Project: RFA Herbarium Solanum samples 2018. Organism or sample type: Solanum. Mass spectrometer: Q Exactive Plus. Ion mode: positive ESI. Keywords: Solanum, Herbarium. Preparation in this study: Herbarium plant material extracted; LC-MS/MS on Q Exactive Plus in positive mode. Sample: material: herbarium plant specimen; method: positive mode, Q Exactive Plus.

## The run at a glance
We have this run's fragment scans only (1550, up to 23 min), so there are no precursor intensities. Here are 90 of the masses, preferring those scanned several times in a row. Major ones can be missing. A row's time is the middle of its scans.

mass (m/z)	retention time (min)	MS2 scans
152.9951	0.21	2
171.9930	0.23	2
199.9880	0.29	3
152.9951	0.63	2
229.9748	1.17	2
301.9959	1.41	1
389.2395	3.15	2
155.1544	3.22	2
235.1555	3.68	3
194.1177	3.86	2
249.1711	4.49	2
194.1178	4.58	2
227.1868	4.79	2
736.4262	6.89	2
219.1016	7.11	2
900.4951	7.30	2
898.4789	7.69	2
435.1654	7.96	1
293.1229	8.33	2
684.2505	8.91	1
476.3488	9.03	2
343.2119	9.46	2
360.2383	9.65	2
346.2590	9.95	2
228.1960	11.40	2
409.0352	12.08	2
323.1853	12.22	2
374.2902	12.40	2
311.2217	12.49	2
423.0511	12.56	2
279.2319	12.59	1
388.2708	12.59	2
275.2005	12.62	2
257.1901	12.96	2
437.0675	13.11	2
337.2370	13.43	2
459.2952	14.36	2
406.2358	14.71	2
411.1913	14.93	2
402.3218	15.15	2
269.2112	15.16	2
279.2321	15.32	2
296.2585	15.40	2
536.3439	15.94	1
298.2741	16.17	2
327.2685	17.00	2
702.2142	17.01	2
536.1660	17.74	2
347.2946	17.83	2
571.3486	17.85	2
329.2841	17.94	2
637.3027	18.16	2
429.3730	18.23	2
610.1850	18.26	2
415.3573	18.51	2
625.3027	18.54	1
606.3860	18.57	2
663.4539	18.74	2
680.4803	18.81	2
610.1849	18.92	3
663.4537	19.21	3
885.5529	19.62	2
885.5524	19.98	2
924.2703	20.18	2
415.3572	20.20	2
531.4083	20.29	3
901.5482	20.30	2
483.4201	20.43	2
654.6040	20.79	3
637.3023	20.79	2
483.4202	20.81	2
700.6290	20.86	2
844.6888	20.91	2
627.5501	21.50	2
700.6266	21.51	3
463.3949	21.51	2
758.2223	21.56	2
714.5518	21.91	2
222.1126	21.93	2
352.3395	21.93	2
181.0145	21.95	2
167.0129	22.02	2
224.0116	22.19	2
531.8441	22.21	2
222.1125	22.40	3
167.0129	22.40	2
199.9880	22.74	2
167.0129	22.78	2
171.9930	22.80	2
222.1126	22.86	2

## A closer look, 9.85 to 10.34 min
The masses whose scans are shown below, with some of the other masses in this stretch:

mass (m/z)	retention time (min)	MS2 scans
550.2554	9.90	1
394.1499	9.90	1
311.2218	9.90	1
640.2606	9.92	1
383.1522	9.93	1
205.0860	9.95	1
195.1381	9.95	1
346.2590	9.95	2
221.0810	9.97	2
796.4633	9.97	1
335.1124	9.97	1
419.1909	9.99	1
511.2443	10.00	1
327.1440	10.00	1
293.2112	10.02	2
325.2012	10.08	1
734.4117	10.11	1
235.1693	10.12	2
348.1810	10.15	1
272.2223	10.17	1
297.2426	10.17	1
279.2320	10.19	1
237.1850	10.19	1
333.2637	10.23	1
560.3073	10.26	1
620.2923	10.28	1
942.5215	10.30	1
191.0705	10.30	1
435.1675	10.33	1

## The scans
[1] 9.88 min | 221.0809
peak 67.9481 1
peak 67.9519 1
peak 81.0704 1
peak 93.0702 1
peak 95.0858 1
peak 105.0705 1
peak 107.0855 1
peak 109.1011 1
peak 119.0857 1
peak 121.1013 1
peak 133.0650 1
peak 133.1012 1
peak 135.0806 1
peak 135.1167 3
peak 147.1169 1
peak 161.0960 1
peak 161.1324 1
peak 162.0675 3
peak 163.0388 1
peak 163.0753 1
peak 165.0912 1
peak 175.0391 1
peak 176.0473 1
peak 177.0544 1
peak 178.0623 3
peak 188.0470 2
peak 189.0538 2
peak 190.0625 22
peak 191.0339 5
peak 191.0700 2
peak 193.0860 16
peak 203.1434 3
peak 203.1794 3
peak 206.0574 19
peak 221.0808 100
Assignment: Composition C12H13O4+; not identified further. Class: Cinnamic acids and derivatives.

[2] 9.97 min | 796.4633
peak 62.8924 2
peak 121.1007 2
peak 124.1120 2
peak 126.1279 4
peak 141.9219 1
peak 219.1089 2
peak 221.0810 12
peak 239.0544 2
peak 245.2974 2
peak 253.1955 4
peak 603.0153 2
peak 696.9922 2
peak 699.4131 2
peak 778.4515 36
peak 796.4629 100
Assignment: Mass differences fit H2O to 778.4515. Fragments with one fitting formula: 126.1279 C8H16N+, 124.1120 C8H14N+.

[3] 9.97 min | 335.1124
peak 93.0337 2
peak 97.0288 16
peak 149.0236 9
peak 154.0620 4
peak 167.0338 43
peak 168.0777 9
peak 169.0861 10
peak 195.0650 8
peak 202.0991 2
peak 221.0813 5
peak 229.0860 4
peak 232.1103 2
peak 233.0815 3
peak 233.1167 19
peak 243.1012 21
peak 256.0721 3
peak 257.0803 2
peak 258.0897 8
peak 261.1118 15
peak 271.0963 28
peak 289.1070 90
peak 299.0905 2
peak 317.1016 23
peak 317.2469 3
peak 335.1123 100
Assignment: Composition C17H19O7+; not identified further.

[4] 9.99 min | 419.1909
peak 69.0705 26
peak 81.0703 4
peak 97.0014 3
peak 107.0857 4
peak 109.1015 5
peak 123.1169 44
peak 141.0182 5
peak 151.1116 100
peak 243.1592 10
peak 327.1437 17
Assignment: Ion formula probably C19H31O10+. This ion alone may not settle the call.

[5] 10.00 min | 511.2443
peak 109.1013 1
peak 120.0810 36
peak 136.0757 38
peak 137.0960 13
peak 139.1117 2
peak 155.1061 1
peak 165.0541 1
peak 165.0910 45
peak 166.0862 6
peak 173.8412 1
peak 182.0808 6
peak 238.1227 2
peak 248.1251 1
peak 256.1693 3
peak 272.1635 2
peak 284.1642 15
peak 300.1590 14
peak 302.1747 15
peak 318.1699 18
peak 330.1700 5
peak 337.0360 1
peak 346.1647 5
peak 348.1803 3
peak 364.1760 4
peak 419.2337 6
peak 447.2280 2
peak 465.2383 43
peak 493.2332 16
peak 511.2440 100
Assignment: C28H35N2O7+; most likely C28H34N2O7 as [M+H]+. No structure assigned.

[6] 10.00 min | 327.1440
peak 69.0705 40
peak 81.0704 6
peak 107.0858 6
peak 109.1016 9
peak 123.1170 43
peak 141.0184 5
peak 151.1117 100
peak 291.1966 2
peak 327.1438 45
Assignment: Composition C16H23O7+; not identified further.

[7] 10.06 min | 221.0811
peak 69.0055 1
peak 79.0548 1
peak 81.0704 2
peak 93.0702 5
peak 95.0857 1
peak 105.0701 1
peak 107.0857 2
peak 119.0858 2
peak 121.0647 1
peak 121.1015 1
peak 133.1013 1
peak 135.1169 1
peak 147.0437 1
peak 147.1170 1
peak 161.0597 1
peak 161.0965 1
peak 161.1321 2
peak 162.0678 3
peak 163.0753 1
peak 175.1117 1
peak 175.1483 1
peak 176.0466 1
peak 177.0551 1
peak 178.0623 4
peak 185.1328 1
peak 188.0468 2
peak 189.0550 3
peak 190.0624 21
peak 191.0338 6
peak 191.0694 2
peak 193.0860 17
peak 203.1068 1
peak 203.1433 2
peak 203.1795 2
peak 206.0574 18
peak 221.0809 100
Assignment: Composition C12H13O4+; not identified further. Class: Cinnamic acids and derivatives.

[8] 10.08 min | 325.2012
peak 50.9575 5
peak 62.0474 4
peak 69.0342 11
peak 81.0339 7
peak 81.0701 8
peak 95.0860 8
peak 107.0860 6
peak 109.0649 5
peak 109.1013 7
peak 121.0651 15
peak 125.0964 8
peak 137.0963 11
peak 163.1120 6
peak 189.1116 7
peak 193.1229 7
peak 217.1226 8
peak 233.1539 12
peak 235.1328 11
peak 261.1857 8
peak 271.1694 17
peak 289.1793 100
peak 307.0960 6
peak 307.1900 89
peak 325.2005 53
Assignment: Composition C18H29O5+; not identified further.

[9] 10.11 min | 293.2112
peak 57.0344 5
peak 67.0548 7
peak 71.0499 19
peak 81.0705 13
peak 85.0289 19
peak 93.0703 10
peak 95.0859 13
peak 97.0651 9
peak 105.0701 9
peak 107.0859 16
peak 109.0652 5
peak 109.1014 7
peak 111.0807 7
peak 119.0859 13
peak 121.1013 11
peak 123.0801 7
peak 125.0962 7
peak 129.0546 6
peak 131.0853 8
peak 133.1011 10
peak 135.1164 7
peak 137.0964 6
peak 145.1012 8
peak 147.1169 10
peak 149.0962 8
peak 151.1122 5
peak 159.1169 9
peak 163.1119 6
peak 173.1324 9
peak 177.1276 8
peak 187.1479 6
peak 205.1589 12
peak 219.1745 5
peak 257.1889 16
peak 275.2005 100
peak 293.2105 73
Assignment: Composition C18H29O3+; not identified further.

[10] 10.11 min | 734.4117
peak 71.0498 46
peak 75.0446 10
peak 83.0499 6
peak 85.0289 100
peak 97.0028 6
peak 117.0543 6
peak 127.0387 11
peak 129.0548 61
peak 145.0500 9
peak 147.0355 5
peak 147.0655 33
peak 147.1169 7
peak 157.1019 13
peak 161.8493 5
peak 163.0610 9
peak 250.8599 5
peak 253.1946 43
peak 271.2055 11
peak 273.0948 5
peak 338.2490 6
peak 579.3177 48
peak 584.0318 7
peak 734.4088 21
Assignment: Ion formula probably C39H60NO12+.

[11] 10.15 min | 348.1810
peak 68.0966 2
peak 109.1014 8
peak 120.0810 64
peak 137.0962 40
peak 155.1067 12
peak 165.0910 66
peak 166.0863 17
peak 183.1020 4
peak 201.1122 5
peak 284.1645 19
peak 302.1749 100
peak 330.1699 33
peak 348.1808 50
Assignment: C19H26NO5+; most likely C19H25NO5 as [M+H]+. No structure assigned.
Structure candidates for C19H25NO5 [M+H]+, most likely first: CC(C(=O)O)C1CCC(C(=O)NC(Cc2ccccc2)C(=O)O)CC1: 11% | something else: 89%

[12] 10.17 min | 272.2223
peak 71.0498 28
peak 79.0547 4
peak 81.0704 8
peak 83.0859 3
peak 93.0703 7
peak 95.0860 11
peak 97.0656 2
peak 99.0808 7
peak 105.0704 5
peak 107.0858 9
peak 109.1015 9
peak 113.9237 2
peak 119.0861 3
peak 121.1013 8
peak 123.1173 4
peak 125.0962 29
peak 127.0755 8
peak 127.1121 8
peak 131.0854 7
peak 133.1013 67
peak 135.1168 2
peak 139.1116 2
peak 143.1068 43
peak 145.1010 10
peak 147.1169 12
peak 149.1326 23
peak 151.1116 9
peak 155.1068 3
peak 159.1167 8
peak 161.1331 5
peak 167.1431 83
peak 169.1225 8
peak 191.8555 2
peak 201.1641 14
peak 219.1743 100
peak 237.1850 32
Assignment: C15H30NO3+; most likely C15H26O3 as [M+NH4]+. No structure assigned.

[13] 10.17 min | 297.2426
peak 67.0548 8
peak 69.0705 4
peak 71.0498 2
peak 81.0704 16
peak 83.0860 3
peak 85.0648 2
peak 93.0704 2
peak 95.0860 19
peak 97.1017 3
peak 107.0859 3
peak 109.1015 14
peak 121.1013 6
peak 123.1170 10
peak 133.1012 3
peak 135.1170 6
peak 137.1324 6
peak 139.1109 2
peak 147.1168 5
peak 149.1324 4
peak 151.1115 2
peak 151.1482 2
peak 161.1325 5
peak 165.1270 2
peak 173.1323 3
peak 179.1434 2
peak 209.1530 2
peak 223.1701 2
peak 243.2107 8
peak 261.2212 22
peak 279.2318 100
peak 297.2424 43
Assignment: Composition C18H33O3+; not identified further.

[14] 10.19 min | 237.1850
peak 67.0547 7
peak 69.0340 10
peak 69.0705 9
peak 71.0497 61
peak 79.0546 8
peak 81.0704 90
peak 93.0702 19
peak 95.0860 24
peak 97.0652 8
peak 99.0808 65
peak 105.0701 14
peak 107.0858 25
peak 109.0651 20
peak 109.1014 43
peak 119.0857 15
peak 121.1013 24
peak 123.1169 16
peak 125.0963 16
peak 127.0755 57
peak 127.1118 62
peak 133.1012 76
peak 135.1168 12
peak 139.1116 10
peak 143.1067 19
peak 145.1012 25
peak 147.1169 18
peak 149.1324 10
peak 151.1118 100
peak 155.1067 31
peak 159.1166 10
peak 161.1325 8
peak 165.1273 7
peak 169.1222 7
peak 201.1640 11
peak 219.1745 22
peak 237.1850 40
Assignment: Elutes with scan 12, and the two masses fit one molecule, C15H26O3, as [M+NH4]+ there and [M+H-H2O]+ here. The ion is then C15H25O2+.

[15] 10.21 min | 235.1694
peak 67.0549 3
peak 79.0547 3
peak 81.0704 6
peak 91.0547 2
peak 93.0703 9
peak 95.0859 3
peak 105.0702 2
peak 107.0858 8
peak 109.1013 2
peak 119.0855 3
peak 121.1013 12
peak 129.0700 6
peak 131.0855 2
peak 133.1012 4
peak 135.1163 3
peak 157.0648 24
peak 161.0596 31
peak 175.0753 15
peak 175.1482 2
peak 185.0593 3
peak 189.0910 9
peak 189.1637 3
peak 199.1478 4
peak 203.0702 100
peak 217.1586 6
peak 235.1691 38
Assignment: Ion formula probably C15H23O2+. Some main peaks are unassigned, so the spectrum may be mixed.

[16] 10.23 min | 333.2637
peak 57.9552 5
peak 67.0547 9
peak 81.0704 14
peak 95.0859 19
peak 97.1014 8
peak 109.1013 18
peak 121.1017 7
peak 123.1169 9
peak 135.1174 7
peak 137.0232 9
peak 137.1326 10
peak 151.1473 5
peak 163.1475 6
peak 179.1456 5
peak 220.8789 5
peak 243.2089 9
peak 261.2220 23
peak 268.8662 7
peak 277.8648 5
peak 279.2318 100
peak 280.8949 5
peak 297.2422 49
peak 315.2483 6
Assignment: C18H37O5+; most likely C18H36O5 as [M+H]+. No structure assigned.

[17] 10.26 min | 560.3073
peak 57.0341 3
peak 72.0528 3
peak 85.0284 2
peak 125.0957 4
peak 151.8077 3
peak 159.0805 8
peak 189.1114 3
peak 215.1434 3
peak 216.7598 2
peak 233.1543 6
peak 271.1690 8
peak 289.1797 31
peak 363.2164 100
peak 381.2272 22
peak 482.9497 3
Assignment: C27H46NO11+; most likely C27H42O11 as [M+NH4]+. No structure assigned.

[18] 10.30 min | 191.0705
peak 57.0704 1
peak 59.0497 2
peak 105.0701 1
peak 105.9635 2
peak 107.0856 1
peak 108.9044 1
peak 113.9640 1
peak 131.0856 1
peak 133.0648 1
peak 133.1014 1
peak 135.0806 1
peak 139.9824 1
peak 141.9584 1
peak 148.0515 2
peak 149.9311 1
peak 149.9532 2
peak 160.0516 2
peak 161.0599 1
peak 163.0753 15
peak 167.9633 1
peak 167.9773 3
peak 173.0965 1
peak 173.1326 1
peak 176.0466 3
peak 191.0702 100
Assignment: Composition C11H11O3+; not identified further.

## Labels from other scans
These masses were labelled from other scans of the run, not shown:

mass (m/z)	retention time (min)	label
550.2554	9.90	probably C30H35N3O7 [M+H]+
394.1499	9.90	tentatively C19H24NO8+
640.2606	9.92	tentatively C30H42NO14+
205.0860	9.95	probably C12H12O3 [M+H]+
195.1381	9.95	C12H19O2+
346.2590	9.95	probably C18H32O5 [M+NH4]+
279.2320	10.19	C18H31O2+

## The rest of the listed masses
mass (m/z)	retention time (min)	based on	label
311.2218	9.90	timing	probably [M+H-H2O]+ of the molecule that gives 346.2590 (C18H32O5)
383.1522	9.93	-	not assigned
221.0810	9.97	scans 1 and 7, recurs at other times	C12H13O4+ (perhaps background, or a peak's tail)
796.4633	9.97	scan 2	not assigned
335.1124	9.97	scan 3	C17H19O7+
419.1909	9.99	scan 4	tentatively C19H31O10+
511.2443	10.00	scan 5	probably C28H34N2O7 [M+H]+
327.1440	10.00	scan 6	C16H23O7+
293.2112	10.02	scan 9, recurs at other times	C18H29O3+ (perhaps background, or a peak's tail)
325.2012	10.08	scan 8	C18H29O5+
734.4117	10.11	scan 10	tentatively C39H60NO12+
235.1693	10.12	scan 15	tentatively C15H23O2+ (the spectrum may be mixed)
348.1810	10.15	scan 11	probably C19H25NO5 [M+H]+
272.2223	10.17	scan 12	probably C15H26O3 [M+NH4]+
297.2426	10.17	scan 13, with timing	probably [M+H-2H2O]+ of the molecule that gives 333.2637 (C18H36O5)
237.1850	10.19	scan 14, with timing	probably [M+H-H2O]+ of the molecule that gives 272.2223 (C15H26O3)
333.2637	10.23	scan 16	probably C18H36O5 [M+H]+
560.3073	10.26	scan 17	probably C27H42O11 [M+NH4]+
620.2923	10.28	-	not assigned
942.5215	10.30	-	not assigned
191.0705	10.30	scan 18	C11H11O3+
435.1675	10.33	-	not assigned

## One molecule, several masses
- At 9.95 min, 2 masses probably come from one molecule, C18H32O5: 346.2590 [M+NH4]+ and 311.2218 [M+H-H2O]+.
- At 10.17 min, 2 masses probably come from one molecule, C15H26O3: 272.2223 [M+NH4]+ and 237.1850 [M+H-H2O]+.
- At 10.23 min, 2 masses probably come from one molecule, C18H36O5: 333.2637 [M+H]+ and 297.2426 [M+H-2H2O]+.